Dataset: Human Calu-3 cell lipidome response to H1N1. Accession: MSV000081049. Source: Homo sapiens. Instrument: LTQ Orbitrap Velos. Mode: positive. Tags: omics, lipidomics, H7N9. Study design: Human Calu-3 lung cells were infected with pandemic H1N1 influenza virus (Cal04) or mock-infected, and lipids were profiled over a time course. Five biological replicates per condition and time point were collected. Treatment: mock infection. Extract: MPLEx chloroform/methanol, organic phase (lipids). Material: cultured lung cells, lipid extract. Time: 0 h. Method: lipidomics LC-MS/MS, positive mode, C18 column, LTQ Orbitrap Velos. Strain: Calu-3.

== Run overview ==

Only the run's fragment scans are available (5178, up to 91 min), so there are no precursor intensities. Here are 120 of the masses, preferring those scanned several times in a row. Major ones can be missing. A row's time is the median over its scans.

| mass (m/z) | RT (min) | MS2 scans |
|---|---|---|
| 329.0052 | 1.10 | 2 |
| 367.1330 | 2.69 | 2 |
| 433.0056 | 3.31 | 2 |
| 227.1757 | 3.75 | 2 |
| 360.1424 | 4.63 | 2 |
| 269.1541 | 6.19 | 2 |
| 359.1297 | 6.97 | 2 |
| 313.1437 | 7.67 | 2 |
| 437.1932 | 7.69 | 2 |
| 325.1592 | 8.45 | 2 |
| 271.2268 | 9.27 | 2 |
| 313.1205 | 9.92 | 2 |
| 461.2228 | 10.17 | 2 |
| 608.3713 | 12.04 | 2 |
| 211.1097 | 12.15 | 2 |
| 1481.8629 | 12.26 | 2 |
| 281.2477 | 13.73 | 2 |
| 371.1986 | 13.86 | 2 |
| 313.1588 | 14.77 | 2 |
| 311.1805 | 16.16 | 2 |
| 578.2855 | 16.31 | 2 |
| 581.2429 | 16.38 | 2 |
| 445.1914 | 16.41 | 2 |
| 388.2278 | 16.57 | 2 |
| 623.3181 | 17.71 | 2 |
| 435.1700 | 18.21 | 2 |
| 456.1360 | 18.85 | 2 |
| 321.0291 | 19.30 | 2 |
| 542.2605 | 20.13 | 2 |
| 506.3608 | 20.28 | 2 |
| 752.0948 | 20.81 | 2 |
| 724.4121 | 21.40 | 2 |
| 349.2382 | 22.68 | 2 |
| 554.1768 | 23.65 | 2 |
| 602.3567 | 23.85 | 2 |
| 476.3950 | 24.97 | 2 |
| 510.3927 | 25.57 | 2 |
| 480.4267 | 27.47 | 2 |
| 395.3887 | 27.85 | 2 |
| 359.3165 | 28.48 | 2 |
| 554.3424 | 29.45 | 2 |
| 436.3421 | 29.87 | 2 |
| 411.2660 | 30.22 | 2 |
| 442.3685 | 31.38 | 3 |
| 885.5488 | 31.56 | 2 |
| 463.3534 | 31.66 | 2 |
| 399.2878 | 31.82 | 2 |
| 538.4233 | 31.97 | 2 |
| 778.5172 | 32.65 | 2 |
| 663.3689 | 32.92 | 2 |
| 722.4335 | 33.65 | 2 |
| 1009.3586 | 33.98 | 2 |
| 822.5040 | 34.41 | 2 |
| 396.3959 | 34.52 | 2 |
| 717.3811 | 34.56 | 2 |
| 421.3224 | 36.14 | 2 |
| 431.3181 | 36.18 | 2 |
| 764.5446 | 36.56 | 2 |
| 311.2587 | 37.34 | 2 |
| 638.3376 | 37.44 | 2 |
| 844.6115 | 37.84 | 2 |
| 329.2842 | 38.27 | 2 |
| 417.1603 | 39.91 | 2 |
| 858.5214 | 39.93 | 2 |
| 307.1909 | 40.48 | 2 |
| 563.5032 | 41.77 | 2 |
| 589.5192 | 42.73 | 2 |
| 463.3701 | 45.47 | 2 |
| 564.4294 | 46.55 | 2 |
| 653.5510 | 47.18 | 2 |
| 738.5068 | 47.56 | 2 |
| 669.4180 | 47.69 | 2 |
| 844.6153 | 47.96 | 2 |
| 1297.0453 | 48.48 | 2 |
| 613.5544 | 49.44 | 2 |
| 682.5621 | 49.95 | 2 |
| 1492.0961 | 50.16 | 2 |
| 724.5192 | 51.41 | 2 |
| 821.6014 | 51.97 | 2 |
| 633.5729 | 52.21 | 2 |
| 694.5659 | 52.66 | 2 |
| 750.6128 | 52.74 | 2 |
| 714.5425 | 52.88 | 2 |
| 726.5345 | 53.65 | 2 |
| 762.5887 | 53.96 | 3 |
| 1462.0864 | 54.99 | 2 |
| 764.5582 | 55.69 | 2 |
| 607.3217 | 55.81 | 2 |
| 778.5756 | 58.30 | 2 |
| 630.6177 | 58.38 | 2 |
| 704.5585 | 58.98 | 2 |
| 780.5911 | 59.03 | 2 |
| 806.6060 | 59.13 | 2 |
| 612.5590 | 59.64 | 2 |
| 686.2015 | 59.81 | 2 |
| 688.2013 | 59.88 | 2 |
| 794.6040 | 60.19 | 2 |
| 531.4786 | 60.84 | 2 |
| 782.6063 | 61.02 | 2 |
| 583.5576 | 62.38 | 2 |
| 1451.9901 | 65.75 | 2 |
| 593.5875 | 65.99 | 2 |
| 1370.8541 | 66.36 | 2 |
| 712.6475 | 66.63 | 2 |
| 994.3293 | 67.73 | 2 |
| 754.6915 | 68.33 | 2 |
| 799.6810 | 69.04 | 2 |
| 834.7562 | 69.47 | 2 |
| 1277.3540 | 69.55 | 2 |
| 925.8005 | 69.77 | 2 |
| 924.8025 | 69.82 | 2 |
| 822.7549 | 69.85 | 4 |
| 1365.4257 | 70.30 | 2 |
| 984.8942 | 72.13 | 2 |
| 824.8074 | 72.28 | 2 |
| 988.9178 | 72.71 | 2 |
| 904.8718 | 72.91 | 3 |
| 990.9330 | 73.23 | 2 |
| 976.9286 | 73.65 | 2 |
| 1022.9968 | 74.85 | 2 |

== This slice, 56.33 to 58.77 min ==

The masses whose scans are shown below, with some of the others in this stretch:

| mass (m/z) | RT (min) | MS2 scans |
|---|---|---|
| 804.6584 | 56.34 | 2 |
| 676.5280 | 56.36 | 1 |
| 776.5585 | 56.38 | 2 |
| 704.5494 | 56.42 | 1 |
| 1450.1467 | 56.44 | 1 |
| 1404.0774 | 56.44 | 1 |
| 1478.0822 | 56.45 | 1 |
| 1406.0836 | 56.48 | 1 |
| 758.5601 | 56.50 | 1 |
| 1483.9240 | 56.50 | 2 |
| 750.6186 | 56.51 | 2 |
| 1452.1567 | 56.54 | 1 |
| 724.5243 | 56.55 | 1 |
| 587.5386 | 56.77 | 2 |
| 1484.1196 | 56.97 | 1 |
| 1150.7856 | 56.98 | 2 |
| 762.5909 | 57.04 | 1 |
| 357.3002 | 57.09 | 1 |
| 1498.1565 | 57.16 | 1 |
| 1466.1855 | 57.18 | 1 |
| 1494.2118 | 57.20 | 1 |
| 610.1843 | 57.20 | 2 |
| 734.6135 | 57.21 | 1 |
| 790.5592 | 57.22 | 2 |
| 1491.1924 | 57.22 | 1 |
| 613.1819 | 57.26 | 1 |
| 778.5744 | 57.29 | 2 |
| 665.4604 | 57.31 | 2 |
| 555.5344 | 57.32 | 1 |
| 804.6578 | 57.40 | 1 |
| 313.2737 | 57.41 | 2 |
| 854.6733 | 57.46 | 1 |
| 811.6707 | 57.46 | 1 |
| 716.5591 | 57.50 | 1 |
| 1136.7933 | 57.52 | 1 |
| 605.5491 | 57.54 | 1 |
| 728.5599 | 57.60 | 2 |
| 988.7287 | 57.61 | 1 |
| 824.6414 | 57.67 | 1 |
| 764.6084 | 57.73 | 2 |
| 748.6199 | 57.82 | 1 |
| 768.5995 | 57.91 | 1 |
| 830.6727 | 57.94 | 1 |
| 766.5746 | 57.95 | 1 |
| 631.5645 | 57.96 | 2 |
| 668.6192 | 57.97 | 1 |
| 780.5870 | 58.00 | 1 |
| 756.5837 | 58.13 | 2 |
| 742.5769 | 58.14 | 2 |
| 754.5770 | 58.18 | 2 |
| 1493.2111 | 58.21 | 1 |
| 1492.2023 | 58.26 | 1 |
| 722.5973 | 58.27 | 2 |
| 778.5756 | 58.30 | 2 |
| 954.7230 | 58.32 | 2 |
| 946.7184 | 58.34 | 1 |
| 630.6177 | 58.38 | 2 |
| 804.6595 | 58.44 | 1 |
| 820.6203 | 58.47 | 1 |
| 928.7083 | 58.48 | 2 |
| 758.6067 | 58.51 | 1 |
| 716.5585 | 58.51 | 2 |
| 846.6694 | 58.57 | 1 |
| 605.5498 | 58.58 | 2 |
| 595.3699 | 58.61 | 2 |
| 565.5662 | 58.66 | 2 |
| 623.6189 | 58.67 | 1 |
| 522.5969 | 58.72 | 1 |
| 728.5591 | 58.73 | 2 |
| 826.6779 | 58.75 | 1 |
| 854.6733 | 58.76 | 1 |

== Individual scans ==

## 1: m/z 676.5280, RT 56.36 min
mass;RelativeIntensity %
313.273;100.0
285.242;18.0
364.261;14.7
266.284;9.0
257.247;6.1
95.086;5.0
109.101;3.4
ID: C37H75NO7P+; most likely C37H74NO7P as [M+H]+. No structure assigned. (p = 0.99). Class: Glycerophospholipids.
Peaks:
- m/z 364.261 C18H39NO4P+
- m/z 313.273 C19H37O3+
- m/z 285.242 C17H33O3+
- m/z 266.284 C18H36N+
- m/z 257.247 C16H33O2+
- m/z 95.086 C7H11+

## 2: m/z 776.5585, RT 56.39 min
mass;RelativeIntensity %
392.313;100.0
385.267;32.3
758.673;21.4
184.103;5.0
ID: Ion formula probably C45H79NO7P+.

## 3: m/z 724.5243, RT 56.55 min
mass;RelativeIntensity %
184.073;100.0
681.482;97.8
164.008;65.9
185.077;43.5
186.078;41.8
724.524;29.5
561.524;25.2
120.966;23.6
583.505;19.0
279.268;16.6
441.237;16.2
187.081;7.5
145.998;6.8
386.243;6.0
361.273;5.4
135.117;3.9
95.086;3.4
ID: The ion is C39H76NNaO7P+. (p = 0.96).
Peaks:
- m/z 724.524 C39H76NNaO7P+ (precursor)
- m/z 681.482 C37H71NaO7P+ (C2H5N lost)
- m/z 583.505 C37H68NaO3+
- m/z 441.237 C21H39NaO6P+
- m/z 386.243 C18H38NNaO4P+
- m/z 279.268 C19H35O+
- m/z 164.008 C2H8NNaO4P+
- m/z 145.998 C2H6NNaO3P+

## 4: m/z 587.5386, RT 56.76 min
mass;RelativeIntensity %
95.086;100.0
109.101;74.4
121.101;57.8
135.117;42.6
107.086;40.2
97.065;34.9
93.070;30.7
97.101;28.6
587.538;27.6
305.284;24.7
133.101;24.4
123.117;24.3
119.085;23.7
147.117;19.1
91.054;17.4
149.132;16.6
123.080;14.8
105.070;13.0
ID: Ion formula probably C39H71O3+. (p = 0.71).
Peaks:
- m/z 587.538 C39H71O3+ (precursor)
- m/z 305.284 C21H37O+
- m/z 149.132 C11H17+
- m/z 147.117 C11H15+
- m/z 135.117 C10H15+
- m/z 133.101 C10H13+
- m/z 123.117 C9H15+
- m/z 123.080 C8H11O+
- m/z 121.101 C9H13+
- m/z 119.085 C9H11+
- m/z 109.101 C8H13+
- m/z 107.086 C8H11+
- m/z 105.070 C8H9+
- m/z 97.101 C7H13+
- m/z 97.065 C6H9O+
- m/z 95.086 C7H11+
- m/z 93.070 C7H9+
- m/z 91.054 C7H7+

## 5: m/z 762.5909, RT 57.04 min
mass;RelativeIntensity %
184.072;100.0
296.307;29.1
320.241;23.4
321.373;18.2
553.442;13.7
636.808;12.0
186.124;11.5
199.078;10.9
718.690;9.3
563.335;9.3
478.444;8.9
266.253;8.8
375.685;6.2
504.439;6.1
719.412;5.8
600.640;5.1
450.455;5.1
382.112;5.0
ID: Ion formula probably C42H83NO8P+. The selected precursor is its M+2 isotope peak.

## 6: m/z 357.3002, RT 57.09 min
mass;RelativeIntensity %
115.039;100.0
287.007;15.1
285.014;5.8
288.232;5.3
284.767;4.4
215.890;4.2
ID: C21H41O4+; most likely C21H40O4 as [M+H]+. No structure assigned. (p = 0.96). Class: Fatty Acyls.
Peaks:
- m/z 115.039 C5H7O3+

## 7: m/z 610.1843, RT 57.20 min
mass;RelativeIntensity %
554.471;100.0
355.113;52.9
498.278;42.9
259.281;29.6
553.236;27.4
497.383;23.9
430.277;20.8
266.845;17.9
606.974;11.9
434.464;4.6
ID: Reads as siloxane background ion. This scan alone may not settle the call. (p = 0.93)

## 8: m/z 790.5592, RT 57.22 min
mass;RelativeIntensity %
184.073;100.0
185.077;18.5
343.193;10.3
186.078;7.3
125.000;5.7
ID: C42H81NO10P+; most likely C42H80NO10P as [M+H]+. No structure assigned. (p = 0.91). Class: Glycerophospholipids.
Peaks:
- m/z 343.193 C24H25NO+•
- m/z 184.073 C5H15NO4P+
- m/z 125.000 C2H6O4P+

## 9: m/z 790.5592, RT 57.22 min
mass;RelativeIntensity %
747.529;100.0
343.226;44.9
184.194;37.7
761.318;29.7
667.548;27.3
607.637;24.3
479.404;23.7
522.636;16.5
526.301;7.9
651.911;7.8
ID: The ion is C42H81NO10P+. This scan alone may not settle the call.

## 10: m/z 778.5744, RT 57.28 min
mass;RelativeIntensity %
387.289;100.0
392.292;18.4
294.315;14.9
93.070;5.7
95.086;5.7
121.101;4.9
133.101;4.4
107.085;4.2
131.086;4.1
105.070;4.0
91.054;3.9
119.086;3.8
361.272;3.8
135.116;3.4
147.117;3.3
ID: The ion is C45H81NO7P+. (p = 1.00).
Peaks:
- m/z 392.292 C20H43NO4P+
- m/z 387.289 C25H39O3+
- m/z 294.315 C20H40N+
- m/z 133.101 C10H13+
- m/z 131.086 C10H11+
- m/z 121.101 C9H13+
- m/z 107.085 C8H11+
- m/z 105.070 C8H9+
- m/z 95.086 C7H11+
- m/z 93.070 C7H9+

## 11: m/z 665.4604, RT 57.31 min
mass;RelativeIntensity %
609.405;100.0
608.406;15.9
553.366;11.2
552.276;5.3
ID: Tentatively Tris(2,4-di-tert-butylphenyl)phosphate, CC(C)(C)c1ccc(OP(=O)(Oc2ccc(C(C)(C)C)cc2C(C)(C)C)Oc2ccc(C(C)(C)C)cc2C(C)(C)C)c(C(C)(C)C)c1 (C42H63O4P, [M+H]+). The selected precursor is its M+2 isotope peak. (p = 0.70)

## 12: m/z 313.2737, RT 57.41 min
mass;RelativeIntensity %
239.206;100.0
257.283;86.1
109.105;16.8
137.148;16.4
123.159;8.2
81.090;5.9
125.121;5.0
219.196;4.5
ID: The ion is C19H37O3+. This scan alone may not settle the call.

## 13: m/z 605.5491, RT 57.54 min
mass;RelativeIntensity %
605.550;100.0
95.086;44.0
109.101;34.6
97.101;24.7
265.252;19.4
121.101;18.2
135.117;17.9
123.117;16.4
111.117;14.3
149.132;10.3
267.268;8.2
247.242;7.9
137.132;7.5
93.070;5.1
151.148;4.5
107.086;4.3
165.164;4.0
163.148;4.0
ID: C39H73O4+; most likely C39H74O5 as [M+H-H2O]+. No structure assigned. (p = 0.95).
Peaks:
- m/z 605.550 C39H73O4+ (precursor)
- m/z 267.268 C18H35O+
- m/z 265.252 C18H33O+
- m/z 247.242 C18H31+
- m/z 165.164 C12H21+
- m/z 163.148 C12H19+
- m/z 151.148 C11H19+
- m/z 149.132 C11H17+
- m/z 137.132 C10H17+
- m/z 135.117 C10H15+
- m/z 123.117 C9H15+
- m/z 121.101 C9H13+
- m/z 111.117 C8H15+
- m/z 109.101 C8H13+
- m/z 107.086 C8H11+
- m/z 97.101 C7H13+
- m/z 95.086 C7H11+
- m/z 93.070 C7H9+

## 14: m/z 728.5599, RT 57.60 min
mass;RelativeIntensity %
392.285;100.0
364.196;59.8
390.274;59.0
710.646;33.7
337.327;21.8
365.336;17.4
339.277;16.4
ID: Ion formula probably C41H79NO7P+. (p = 0.74) Class: Glycerophospholipids.

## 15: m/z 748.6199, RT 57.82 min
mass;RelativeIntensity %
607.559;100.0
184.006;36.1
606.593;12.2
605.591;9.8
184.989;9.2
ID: Ion formula probably C42H87NO7P+. This scan alone may not settle the call. (p = 0.69)

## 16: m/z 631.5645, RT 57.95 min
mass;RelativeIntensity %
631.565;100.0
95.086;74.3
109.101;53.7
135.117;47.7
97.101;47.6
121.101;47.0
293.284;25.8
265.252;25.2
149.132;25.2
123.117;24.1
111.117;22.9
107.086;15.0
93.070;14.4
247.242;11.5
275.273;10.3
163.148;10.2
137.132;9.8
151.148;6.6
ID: Ion formula probably C41H75O4+.
Peaks:
- m/z 631.565 C41H75O4+ (precursor)
- m/z 293.284 C20H37O+
- m/z 275.273 C20H35+
- m/z 265.252 C18H33O+
- m/z 247.242 C18H31+
- m/z 163.148 C12H19+
- m/z 151.148 C11H19+
- m/z 149.132 C11H17+
- m/z 137.132 C10H17+
- m/z 135.117 C10H15+
- m/z 123.117 C9H15+
- m/z 121.101 C9H13+
- m/z 111.117 C8H15+
- m/z 109.101 C8H13+
- m/z 107.086 C8H11+
- m/z 97.101 C7H13+
- m/z 95.086 C7H11+
- m/z 93.070 C7H9+

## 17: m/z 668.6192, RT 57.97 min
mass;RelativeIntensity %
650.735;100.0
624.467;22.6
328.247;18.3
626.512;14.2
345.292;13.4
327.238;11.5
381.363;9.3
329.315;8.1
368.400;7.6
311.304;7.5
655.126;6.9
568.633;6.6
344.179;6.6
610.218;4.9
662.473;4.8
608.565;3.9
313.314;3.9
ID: Ion formula probably C41H82NO5+.

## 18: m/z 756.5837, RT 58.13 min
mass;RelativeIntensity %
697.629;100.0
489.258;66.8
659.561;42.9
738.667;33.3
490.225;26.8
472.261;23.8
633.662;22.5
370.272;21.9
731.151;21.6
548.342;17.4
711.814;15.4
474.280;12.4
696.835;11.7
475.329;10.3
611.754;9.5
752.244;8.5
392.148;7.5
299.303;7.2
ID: Ion formula probably C43H81NO7P+. The selected precursor is its M+2 isotope peak.

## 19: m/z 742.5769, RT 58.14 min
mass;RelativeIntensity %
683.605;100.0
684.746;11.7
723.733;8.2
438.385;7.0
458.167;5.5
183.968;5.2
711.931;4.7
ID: The ion is C42H81NO7P+. This scan alone may not settle the call.

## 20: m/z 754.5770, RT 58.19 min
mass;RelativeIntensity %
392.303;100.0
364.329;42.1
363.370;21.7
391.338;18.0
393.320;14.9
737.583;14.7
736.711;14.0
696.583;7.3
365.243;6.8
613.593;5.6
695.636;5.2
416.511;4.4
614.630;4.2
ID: The ion is C43H81NO7P+. This scan alone may not settle the call.

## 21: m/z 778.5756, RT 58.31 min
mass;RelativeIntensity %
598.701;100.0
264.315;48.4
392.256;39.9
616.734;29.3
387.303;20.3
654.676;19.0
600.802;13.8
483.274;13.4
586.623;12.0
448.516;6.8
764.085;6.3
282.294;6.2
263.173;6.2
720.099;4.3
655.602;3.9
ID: The ion is C45H81NO7P+. This scan alone may not settle the call. Much of the strong signal is not assigned to this ion.

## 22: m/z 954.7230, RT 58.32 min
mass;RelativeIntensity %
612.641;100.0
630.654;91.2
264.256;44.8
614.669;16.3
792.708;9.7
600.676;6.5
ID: The ion is C54H100NO12+. This scan alone may not settle the call.

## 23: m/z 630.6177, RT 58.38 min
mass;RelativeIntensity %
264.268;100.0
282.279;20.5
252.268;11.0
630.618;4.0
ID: Fragments are those of a ceramide. Mass fits Cer 18:1;O2/24:1, C42H81NO3, as [M+H-H2O]+.
Peaks:
- m/z 630.618 C42H80NO2+ (precursor)
- m/z 282.279 C18H36NO+
- m/z 264.268 C18H34N+
- m/z 252.268 C17H34N+

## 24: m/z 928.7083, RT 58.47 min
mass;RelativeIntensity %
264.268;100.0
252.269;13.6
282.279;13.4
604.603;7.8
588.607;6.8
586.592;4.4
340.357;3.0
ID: Tentatively the lipid Hex2Cer 40:1;O2 (C52H99NO13, [M+H-H2O]+). (p = 0.69).
Peaks:
- m/z 604.603 C40H78NO2+
- m/z 588.607 C40H78NO+
- m/z 586.592 C40H76NO+
- m/z 282.279 C18H36NO+
- m/z 264.268 C18H34N+
- m/z 252.269 C17H34N+

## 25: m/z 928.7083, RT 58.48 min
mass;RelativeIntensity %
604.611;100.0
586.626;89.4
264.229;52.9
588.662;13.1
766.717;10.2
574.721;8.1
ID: Ion formula probably C52H98NO12+.

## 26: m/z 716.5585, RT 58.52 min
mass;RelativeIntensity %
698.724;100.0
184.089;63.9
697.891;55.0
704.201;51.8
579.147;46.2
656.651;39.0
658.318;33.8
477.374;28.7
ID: The ion is C40H79NO7P+. This scan alone may not settle the call.

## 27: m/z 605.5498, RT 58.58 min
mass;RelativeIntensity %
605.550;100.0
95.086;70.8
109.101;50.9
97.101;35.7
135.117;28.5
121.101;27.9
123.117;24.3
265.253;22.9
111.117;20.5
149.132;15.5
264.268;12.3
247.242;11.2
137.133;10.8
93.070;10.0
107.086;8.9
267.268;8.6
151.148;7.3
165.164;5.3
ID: C39H73O4+; most likely C39H74O5 as [M+H-H2O]+. No structure assigned. (p = 0.95). Class: Glycerolipids.
Peaks:
- m/z 605.550 C39H73O4+ (precursor)
- m/z 267.268 C18H35O+
- m/z 265.253 C18H33O+
- m/z 247.242 C18H31+
- m/z 165.164 C12H21+
- m/z 151.148 C11H19+
- m/z 149.132 C11H17+
- m/z 137.133 C10H17+
- m/z 135.117 C10H15+
- m/z 123.117 C9H15+
- m/z 121.101 C9H13+
- m/z 111.117 C8H15+
- m/z 109.101 C8H13+
- m/z 107.086 C8H11+
- m/z 97.101 C7H13+
- m/z 95.086 C7H11+
- m/z 93.070 C7H9+

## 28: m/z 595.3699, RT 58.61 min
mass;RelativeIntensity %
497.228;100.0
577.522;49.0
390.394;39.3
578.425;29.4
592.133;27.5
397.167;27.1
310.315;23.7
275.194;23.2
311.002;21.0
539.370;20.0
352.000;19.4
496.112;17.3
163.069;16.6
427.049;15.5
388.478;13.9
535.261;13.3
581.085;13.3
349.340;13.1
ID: The ion is C40H52O2P+. This scan alone may not settle the call.

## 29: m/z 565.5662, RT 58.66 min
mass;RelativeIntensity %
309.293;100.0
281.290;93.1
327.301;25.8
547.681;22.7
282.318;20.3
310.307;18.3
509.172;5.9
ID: The ion is C36H73N2O2+. This scan alone may not settle the call. Much of the strong signal is not assigned to this ion.

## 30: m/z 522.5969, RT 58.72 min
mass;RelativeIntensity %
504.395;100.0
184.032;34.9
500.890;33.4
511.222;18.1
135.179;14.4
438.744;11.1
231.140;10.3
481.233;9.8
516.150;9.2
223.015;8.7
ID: Ion formula probably C36H76N+.

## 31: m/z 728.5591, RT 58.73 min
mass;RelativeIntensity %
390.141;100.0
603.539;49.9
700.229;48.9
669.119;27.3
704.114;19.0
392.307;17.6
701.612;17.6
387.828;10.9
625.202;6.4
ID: Ion formula probably C41H79NO7P+.

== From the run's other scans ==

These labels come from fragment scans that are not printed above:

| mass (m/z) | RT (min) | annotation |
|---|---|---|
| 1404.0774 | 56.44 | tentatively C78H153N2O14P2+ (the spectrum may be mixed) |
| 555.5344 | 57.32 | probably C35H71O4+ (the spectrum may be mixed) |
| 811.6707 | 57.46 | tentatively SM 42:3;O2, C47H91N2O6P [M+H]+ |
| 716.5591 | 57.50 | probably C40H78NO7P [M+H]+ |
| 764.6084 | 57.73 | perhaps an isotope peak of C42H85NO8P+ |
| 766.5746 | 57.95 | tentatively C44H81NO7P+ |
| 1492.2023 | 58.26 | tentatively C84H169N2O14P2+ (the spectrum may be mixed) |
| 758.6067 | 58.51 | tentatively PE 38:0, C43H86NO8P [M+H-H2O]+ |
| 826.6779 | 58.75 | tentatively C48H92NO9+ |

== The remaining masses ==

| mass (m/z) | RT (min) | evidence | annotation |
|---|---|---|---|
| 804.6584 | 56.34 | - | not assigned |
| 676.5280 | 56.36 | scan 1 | probably C37H74NO7P [M+H]+ |
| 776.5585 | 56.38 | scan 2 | tentatively C45H79NO7P+ |
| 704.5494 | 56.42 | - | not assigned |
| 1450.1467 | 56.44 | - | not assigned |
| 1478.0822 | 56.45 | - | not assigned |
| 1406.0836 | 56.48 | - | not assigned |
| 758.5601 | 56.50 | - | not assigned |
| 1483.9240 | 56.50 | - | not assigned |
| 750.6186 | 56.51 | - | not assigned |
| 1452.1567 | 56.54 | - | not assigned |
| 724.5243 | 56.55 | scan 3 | C39H76NNaO7P+ |
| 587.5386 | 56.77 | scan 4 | tentatively C39H71O3+ |
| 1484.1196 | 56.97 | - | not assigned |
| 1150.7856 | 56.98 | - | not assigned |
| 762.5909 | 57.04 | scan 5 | perhaps an isotope peak of C42H83NO8P+ |
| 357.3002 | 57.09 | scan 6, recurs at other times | probably C21H40O4 [M+H]+ (perhaps background, or a peak's tail) |
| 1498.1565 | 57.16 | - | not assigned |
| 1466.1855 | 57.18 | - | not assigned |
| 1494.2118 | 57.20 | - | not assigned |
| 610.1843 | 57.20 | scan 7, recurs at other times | probably a siloxane background ion (perhaps background, or a peak's tail) |
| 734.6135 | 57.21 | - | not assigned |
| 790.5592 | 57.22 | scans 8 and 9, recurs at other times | probably C42H80NO10P [M+H]+ (perhaps background, or a peak's tail) |
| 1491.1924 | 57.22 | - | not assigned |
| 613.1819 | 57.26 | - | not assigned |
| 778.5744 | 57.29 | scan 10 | C45H81NO7P+ |
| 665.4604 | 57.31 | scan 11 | perhaps an isotope peak of C42H64O4P+ |
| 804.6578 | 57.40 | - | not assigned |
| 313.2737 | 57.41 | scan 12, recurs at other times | probably C19H37O3+ (perhaps background, or a peak's tail) |
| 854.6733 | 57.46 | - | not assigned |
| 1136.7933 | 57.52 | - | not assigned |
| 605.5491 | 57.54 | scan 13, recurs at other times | probably C39H74O5 [M+H-H2O]+ (perhaps background, or a peak's tail) |
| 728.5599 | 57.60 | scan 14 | tentatively C41H79NO7P+ |
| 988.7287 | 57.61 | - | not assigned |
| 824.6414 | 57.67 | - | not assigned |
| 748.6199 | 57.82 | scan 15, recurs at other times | tentatively C42H87NO7P+ (perhaps background, or a peak's tail) |
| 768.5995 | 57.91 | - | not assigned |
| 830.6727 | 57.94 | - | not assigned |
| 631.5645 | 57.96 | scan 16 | tentatively C41H75O4+ |
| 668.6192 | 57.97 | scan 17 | tentatively C41H82NO5+ |
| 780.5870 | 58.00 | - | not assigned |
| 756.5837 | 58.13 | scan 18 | perhaps an isotope peak of C43H81NO7P+ |
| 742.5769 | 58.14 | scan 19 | probably C42H81NO7P+ |
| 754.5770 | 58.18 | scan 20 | probably C43H81NO7P+ |
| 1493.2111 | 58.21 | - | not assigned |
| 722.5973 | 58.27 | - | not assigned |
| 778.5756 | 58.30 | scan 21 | probably C45H81NO7P+ (the spectrum may be mixed) |
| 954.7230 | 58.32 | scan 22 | probably C54H100NO12+ |
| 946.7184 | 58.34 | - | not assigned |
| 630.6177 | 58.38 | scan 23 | Cer 18:1;O2/24:1, C42H81NO3 [M+H-H2O]+ |
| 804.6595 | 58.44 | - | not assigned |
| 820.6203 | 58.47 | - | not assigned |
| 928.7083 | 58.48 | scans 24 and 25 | tentatively Hex2Cer 40:1;O2, C52H99NO13 [M+H-H2O]+ |
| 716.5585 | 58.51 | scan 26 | probably C40H79NO7P+ |
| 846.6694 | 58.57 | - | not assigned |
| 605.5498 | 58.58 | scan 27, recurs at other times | probably C39H74O5 [M+H-H2O]+ (perhaps background, or a peak's tail) |
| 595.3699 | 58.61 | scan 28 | probably C40H52O2P+ |
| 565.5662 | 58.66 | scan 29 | probably C36H73N2O2+ (the spectrum may be mixed) |
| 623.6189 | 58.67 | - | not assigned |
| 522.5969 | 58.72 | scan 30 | tentatively C36H76N+ |
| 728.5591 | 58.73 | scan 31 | tentatively C41H79NO7P+ |
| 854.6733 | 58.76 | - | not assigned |